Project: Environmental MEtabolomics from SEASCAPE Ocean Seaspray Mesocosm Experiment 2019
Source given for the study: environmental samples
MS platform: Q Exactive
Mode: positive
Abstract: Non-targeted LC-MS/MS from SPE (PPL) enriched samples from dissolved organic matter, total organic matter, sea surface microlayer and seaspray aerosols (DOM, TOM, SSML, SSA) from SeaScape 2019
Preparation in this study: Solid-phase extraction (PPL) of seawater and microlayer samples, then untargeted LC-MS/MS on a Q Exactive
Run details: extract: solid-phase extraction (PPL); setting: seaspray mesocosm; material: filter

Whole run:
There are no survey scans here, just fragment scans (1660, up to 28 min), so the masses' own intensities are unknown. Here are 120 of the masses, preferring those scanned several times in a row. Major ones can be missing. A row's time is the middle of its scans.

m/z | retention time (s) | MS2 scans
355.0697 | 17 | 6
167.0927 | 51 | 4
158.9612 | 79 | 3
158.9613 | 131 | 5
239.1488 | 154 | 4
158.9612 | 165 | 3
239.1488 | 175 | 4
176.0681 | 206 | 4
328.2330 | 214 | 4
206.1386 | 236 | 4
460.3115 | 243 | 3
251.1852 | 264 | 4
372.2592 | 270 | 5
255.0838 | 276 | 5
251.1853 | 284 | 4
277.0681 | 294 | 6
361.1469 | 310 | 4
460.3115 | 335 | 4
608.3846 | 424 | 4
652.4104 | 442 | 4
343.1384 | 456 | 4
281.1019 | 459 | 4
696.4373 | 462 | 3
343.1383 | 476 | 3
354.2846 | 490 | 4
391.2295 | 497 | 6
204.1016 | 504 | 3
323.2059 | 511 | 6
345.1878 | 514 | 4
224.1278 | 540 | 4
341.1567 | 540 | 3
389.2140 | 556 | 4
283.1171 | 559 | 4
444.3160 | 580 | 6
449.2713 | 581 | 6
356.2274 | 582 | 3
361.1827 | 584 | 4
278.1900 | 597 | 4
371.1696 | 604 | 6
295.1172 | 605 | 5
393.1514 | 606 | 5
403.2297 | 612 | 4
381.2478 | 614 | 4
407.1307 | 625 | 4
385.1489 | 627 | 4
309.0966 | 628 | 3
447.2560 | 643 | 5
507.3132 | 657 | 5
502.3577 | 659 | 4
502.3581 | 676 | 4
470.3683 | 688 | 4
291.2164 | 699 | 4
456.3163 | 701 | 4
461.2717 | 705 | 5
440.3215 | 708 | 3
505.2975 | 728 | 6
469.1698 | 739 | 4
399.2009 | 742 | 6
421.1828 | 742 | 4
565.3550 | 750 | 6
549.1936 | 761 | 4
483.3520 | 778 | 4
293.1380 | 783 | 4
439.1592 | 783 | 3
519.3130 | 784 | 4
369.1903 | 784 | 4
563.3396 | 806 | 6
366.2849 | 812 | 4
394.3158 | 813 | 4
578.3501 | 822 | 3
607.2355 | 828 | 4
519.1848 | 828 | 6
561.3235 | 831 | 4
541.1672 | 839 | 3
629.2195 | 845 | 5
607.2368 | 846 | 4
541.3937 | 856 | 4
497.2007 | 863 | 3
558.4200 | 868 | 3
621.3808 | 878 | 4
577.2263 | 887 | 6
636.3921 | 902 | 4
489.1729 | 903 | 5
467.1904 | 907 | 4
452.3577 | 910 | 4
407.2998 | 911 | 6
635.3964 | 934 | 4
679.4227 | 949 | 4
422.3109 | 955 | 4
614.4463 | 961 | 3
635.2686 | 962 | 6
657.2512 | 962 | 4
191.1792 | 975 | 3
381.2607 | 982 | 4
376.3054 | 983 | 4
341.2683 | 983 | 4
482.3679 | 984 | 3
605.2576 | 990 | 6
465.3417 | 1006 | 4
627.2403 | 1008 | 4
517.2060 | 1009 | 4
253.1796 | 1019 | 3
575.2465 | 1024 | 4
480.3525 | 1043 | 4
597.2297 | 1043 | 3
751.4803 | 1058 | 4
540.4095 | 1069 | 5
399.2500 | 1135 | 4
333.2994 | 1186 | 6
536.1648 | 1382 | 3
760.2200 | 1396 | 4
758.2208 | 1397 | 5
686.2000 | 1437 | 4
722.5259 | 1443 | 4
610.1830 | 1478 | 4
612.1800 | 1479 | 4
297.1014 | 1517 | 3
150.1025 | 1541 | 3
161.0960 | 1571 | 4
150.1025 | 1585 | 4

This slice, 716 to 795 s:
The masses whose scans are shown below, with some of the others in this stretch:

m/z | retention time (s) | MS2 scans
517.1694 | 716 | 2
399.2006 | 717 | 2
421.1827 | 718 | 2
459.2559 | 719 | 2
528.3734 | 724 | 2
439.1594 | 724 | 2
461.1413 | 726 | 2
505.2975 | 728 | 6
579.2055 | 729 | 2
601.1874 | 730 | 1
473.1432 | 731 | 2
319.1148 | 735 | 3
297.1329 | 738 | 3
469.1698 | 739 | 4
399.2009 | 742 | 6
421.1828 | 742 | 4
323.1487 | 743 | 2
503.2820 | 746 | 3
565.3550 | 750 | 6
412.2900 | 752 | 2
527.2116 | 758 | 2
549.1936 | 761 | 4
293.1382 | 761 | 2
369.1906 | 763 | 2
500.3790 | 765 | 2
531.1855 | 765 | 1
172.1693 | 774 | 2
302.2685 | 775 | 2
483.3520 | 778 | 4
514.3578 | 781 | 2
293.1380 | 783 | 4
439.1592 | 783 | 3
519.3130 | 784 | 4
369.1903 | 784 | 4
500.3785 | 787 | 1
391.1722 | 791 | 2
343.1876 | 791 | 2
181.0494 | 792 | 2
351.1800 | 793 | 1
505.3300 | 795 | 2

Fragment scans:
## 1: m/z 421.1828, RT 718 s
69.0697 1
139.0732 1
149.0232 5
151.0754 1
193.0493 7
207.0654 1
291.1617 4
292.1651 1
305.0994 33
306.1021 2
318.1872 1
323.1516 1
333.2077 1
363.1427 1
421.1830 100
Likely formula C20H30O8 ([M+Na]+, ion C20H30NaO8+). Likely class: Benzene and substituted derivatives.
Possible structures for C20H30O8 [M+Na]+ (probability):
  bis[2-(2-ethoxyethoxy)ethyl] benzene-1,2-dicarboxylate, CCOCCOCCOC(=O)c1ccccc1C(=O)OCCOCCOCC, p=24%
  bis[2-(2-ethoxyethoxy)ethyl] benzene-1,3-dicarboxylate, CCOCCOCCOC(=O)c1cccc(C(=O)OCCOCCOCC)c1, p=6%
  bis[2-(2-ethoxyethoxy)ethyl] benzene-1,4-dicarboxylate, CCOCCOCCOC(=O)c1ccc(C(=O)OCCOCCOCC)cc1, p=5%
  bis[1-(1-ethoxyethoxy)ethyl] benzene-1,4-dicarboxylate, CCOC(C)OC(C)OC(=O)c1ccc(C(=O)OC(C)OC(C)OCC)cc1, p=4%
  CC(O)COCC(C)OC(=O)c1ccc(C(=O)OC(C)COCC(C)O)cc1, p=4%
  not listed, p=57%
Fragment ions:
  421.1830: C20H30NaO8+ precursor
  305.0994: C14H18NaO6+
  193.0493: C10H9O4+
  149.0232: C8H5O3+

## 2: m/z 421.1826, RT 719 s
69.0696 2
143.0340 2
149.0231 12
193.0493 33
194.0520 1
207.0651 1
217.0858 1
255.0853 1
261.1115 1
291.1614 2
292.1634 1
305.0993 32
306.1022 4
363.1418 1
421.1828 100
Likely formula C20H30O8 ([M+Na]+, ion C20H30NaO8+). Likely class: Benzene and substituted derivatives.
Possible structures for C20H30O8 [M+Na]+ (probability):
  bis[2-(2-ethoxyethoxy)ethyl] benzene-1,2-dicarboxylate, CCOCCOCCOC(=O)c1ccccc1C(=O)OCCOCCOCC, p=24%
  bis[2-(2-ethoxyethoxy)ethyl] benzene-1,3-dicarboxylate, CCOCCOCCOC(=O)c1cccc(C(=O)OCCOCCOCC)c1, p=6%
  bis[2-(2-ethoxyethoxy)ethyl] benzene-1,4-dicarboxylate, CCOCCOCCOC(=O)c1ccc(C(=O)OCCOCCOCC)cc1, p=5%
  bis[1-(1-ethoxyethoxy)ethyl] benzene-1,4-dicarboxylate, CCOC(C)OC(C)OC(=O)c1ccc(C(=O)OC(C)OC(C)OCC)cc1, p=4%
  CC(O)COCC(C)OC(=O)c1ccc(C(=O)OC(C)COCC(C)O)cc1, p=4%
  not listed, p=57%
Fragment ions:
  421.1828: C20H30NaO8+ precursor
  305.0993: C14H18NaO6+
  193.0493: C10H9O4+
  149.0231: C8H5O3+
  143.0340: C6H7O4+
  69.0696: C5H9+

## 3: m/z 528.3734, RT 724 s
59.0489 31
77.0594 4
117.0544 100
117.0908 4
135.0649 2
Likely formula C25H50O10 ([M+NH4]+, ion C25H54NO10+).
Fragment ions:
  117.0544: C5H9O3+
  77.0594: C3H9O2+
  59.0489: C3H7O+

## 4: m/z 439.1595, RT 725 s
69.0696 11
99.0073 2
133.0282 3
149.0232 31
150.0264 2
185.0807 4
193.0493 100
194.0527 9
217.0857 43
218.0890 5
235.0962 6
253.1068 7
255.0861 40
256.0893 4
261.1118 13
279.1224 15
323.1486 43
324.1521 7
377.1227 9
Likely formula C21H26O10 ([M+H]+, ion C21H27O10+).
Fragment ions:
  377.1227: C19H21O8+
  323.1486: C17H23O6+
  279.1224: C15H19O5+
  261.1118: C15H17O4+
  255.0861: C12H15O6+
  253.1068: C13H17O5+
  235.0962: C13H15O4+
  217.0857: C13H13O3+
  193.0493: C10H9O4+
  185.0807: C9H13O4+
  149.0232: C8H5O3+
  69.0696: C5H9+

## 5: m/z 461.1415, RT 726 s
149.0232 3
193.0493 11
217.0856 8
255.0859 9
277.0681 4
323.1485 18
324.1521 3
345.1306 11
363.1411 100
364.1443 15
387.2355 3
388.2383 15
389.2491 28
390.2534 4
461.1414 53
Elutes with scan 4, and together they fit one molecule, C21H26O10, as [M+H]+ there and [M+Na]+ here. So this ion is probably C21H26NaO10+.
Fragment ions:
  461.1414: C21H26NaO10+ precursor
  363.1411: C17H24NaO7+
  345.1306: C17H22NaO6+
  323.1485: C17H23O6+
  255.0859: C12H15O6+
  217.0856: C13H13O3+
  193.0493: C10H9O4+

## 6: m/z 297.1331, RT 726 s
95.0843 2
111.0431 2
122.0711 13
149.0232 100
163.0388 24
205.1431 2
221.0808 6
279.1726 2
Tentative composition C15H21O6+. Likely class: Benzene and substituted derivatives.
Fragment ions:
  221.0808: C12H13O4+
  163.0388: C9H7O3+
  149.0232: C8H5O3+

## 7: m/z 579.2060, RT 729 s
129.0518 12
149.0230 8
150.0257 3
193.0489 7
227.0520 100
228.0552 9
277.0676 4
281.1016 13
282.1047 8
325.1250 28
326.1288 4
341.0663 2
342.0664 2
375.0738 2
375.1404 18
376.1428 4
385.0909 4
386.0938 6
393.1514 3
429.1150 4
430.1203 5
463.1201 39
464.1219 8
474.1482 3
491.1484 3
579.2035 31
Tentative composition C26H36NaO13+. A better scan would help confirm this.
Fragment ions:
  579.2035: C26H36NaO13+ precursor
  463.1201: C20H24NaO11+
  375.1404: C18H24NaO7+
  325.1250: C14H22NaO7+
  281.1016: C14H17O6+
  227.0520: C8H12NaO6+
  193.0489: C10H9O4+
  149.0230: C8H5O3+
  129.0518: C4H10NaO3+

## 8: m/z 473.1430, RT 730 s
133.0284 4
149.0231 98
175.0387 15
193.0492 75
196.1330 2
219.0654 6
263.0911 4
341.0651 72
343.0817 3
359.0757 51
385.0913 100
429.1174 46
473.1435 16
Tentatively O=C1OCCOCCOC(=O)c2cccc(c2)C(=O)OCCOCCOC(=O)c2cccc1c2 or a related isomer (C24H24O10, [M+H]+). Likely class: Carboxylic acids and derivatives.
Fragment ions:
  473.1435: C24H25O10+ precursor
  429.1174: C22H21O9+
  385.0913: C20H17O8+
  359.0757: C18H15O8+
  341.0651: C18H13O7+
  219.0654: C12H11O4+
  193.0492: C10H9O4+
  175.0387: C10H7O3+
  149.0231: C8H5O3+

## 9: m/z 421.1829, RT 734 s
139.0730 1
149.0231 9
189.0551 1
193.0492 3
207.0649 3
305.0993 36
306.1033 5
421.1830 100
Likely formula C20H30O8 ([M+Na]+, ion C20H30NaO8+). Likely class: Benzene and substituted derivatives.
Possible structures for C20H30O8 [M+Na]+ (probability):
  bis[2-(2-ethoxyethoxy)ethyl] benzene-1,2-dicarboxylate, CCOCCOCCOC(=O)c1ccccc1C(=O)OCCOCCOCC, p=24%
  bis[2-(2-ethoxyethoxy)ethyl] benzene-1,3-dicarboxylate, CCOCCOCCOC(=O)c1cccc(C(=O)OCCOCCOCC)c1, p=6%
  bis[2-(2-ethoxyethoxy)ethyl] benzene-1,4-dicarboxylate, CCOCCOCCOC(=O)c1ccc(C(=O)OCCOCCOCC)cc1, p=5%
  bis[1-(1-ethoxyethoxy)ethyl] benzene-1,4-dicarboxylate, CCOC(C)OC(C)OC(=O)c1ccc(C(=O)OC(C)OC(C)OCC)cc1, p=4%
  CC(O)COCC(C)OC(=O)c1ccc(C(=O)OC(C)COCC(C)O)cc1, p=4%
  not listed, p=57%
Fragment ions:
  421.1830: C20H30NaO8+ precursor
  305.0993: C14H18NaO6+
  207.0649: C11H11O4+
  193.0492: C10H9O4+
  149.0231: C8H5O3+

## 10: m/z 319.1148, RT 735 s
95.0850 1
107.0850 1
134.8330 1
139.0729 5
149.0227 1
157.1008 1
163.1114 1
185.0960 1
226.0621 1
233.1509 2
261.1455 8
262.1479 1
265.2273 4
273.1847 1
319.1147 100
Tentative composition C15H20NaO6+. A better scan would help confirm this.

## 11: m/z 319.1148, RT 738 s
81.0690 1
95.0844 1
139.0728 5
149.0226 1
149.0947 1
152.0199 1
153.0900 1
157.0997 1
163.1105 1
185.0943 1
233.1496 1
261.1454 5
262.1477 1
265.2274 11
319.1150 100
Tentative composition C15H20NaO6+. A better scan would help confirm this.

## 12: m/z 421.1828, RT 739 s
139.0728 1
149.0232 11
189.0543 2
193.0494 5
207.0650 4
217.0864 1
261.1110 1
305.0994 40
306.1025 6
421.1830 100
Likely formula C20H30O8 ([M+Na]+, ion C20H30NaO8+). Likely class: Benzene and substituted derivatives.
Possible structures for C20H30O8 [M+Na]+ (probability):
  bis[2-(2-ethoxyethoxy)ethyl] benzene-1,2-dicarboxylate, CCOCCOCCOC(=O)c1ccccc1C(=O)OCCOCCOCC, p=24%
  bis[2-(2-ethoxyethoxy)ethyl] benzene-1,3-dicarboxylate, CCOCCOCCOC(=O)c1cccc(C(=O)OCCOCCOCC)c1, p=6%
  bis[2-(2-ethoxyethoxy)ethyl] benzene-1,4-dicarboxylate, CCOCCOCCOC(=O)c1ccc(C(=O)OCCOCCOCC)cc1, p=5%
  bis[1-(1-ethoxyethoxy)ethyl] benzene-1,4-dicarboxylate, CCOC(C)OC(C)OC(=O)c1ccc(C(=O)OC(C)OC(C)OCC)cc1, p=4%
  CC(O)COCC(C)OC(=O)c1ccc(C(=O)OC(C)COCC(C)O)cc1, p=4%
  not listed, p=57%
Fragment ions:
  421.1830: C20H30NaO8+ precursor
  305.0994: C14H18NaO6+
  207.0650: C11H11O4+
  193.0494: C10H9O4+
  189.0543: C11H9O3+
  149.0232: C8H5O3+

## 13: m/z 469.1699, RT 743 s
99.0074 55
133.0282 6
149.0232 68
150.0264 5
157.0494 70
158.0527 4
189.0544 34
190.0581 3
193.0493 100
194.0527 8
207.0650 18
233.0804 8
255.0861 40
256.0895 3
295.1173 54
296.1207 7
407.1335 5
Likely formula C22H28O11 ([M+H]+, ion C22H29O11+).
Fragment ions:
  407.1335: C20H23O9+
  295.1173: C15H19O6+
  255.0861: C12H15O6+
  233.0804: C13H13O4+
  207.0650: C11H11O4+
  193.0493: C10H9O4+
  189.0544: C11H9O3+
  157.0494: C7H9O4+
  149.0232: C8H5O3+
  133.0282: C8H5O2+
  99.0074: C4H3O3+

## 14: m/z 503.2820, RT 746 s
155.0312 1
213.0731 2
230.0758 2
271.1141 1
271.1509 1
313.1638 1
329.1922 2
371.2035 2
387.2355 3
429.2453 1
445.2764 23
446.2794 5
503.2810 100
Tentative composition C23H44NaO10+.
Fragment ions:
  503.2810: C23H44NaO10+ precursor
  445.2764: C21H42NaO8+
  429.2453: C20H38NaO8+
  387.2355: C18H36NaO7+
  371.2035: C17H32NaO7+
  329.1922: C15H30NaO6+
  213.0731: C8H14NaO5+
  155.0312: C5H8NaO4+

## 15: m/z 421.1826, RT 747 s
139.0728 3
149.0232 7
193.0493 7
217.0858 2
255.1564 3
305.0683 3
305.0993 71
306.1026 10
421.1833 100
Likely formula C20H30O8 ([M+Na]+, ion C20H30NaO8+). Likely class: Benzene and substituted derivatives.
Possible structures for C20H30O8 [M+Na]+ (probability):
  bis[2-(2-ethoxyethoxy)ethyl] benzene-1,2-dicarboxylate, CCOCCOCCOC(=O)c1ccccc1C(=O)OCCOCCOCC, p=24%
  bis[2-(2-ethoxyethoxy)ethyl] benzene-1,3-dicarboxylate, CCOCCOCCOC(=O)c1cccc(C(=O)OCCOCCOCC)c1, p=6%
  bis[2-(2-ethoxyethoxy)ethyl] benzene-1,4-dicarboxylate, CCOCCOCCOC(=O)c1ccc(C(=O)OCCOCCOCC)cc1, p=5%
  bis[1-(1-ethoxyethoxy)ethyl] benzene-1,4-dicarboxylate, CCOC(C)OC(C)OC(=O)c1ccc(C(=O)OC(C)OC(C)OCC)cc1, p=4%
  CC(O)COCC(C)OC(=O)c1ccc(C(=O)OC(C)COCC(C)O)cc1, p=4%
  not listed, p=57%
Fragment ions:
  421.1833: C20H30NaO8+ precursor
  305.0993: C14H18NaO6+
  255.1564: C12H24NaO4+
  193.0493: C10H9O4+
  149.0232: C8H5O3+

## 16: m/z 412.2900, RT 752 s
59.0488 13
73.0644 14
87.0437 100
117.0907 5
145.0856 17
Tentative composition C19H42NO8+.
Fragment ions:
  145.0856: C7H13O3+
  117.0907: C6H13O2+
  87.0437: C4H7O2+
  73.0644: C4H9O+
  59.0488: C3H7O+

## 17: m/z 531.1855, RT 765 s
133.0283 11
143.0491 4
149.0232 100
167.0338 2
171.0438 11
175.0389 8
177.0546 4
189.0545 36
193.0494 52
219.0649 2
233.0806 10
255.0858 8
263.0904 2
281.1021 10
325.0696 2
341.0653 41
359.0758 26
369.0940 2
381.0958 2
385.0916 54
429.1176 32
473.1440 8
Tentative composition C27H31O11+.
Fragment ions:
  473.1440: C24H25O10+
  429.1176: C22H21O9+
  385.0916: C20H17O8+
  359.0758: C18H15O8+
  341.0653: C18H13O7+
  281.1021: C14H17O6+
  255.0858: C12H15O6+
  233.0806: C13H13O4+
  193.0494: C10H9O4+
  189.0545: C11H9O3+
  175.0389: C10H7O3+
  171.0438: C11H7O2+
  149.0232: C8H5O3+
  143.0491: C10H7O+
  133.0283: C8H5O2+

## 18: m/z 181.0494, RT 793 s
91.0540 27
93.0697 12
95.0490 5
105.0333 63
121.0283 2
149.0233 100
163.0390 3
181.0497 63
Composition C9H9O4+; not identified further.
Fragment ions:
  181.0497: C9H9O4+ precursor
  149.0233: C8H5O3+
  105.0333: C7H5O+
  95.0490: C6H7O+
  93.0697: C7H9+
  91.0540: C7H7+

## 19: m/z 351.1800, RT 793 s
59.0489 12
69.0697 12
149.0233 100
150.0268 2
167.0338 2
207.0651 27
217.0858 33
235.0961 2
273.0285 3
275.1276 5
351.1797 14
Tentative composition C19H27O6+.
Fragment ions:
  351.1797: C19H27O6+ precursor
  275.1276: C16H19O4+
  217.0858: C13H13O3+
  207.0651: C11H11O4+
  149.0233: C8H5O3+
  69.0697: C5H9+
  59.0489: C3H7O+

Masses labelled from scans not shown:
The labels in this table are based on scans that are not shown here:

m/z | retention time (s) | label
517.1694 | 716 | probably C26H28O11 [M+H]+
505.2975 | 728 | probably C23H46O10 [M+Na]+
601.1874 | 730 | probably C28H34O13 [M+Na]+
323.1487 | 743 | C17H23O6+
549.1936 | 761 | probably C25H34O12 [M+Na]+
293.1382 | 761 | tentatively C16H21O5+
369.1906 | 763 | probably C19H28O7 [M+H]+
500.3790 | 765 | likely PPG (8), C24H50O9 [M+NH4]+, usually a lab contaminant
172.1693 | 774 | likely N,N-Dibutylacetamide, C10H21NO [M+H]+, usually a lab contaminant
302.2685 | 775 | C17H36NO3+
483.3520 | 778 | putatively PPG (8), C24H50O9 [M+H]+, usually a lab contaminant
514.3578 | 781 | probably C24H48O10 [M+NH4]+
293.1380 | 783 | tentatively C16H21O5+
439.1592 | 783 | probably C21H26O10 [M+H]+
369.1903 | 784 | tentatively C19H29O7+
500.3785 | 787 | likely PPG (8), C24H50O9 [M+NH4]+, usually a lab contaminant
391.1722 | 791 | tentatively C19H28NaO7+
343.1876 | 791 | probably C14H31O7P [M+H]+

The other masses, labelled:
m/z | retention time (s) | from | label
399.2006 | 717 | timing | probably [M+H]+ of the molecule that gives 421.1827 (C20H30O8)
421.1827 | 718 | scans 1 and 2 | probably C20H30O8 [M+Na]+
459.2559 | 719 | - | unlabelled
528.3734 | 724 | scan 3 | probably C25H50O10 [M+NH4]+
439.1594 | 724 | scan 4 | probably C21H26O10 [M+H]+
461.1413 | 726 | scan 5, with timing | probably [M+Na]+ of the molecule that gives 439.1594 (C21H26O10)
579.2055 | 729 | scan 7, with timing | tentatively C26H36NaO13+, though it may just be [M+H]+ of the molecule that gives 601.1874 (C28H34O13)
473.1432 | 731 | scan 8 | tentatively O=C1OCCOCCOC(=O)c2cccc(c2)C(=O)OCCOCCOC(=O)c2cccc1c2 or an isomer, C24H24O10 [M+H]+, usually a lab contaminant
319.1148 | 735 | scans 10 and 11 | tentatively C15H20NaO6+
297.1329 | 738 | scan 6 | tentatively C15H21O6+
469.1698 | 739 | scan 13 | probably C22H28O11 [M+H]+
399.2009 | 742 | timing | probably [M+H]+ of the molecule that gives 421.1828 (C20H30O8)
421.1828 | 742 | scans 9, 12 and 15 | probably C20H30O8 [M+Na]+
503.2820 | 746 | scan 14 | tentatively C23H44NaO10+
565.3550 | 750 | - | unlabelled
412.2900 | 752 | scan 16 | tentatively C19H42NO8+
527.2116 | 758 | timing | probably [M+H]+ of the molecule that gives 549.1936 (C25H34O12)
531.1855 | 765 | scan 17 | tentatively C27H31O11+
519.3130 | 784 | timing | probably [M+Na]+ of the molecule that gives 514.3578 (C24H48O10)
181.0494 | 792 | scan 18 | C9H9O4+
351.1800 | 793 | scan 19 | tentatively C19H27O6+
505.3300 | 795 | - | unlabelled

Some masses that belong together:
- At 718 s, 2 masses probably come from one molecule, C20H30O8: 421.1827 [M+Na]+ and 399.2006 [M+H]+.
- At 724 s, 2 masses probably come from one molecule, C21H26O10: 439.1594 [M+H]+ and 461.1413 [M+Na]+.
- At 742 s, 2 masses probably come from one molecule, C20H30O8: 421.1828 [M+Na]+ and 399.2009 [M+H]+.
- At 761 s, 2 masses probably come from one molecule, C25H34O12: 549.1936 [M+Na]+ and 527.2116 [M+H]+.
- At 781 s, 2 masses probably come from one molecule, C24H48O10: 514.3578 [M+NH4]+ and 519.3130 [M+Na]+.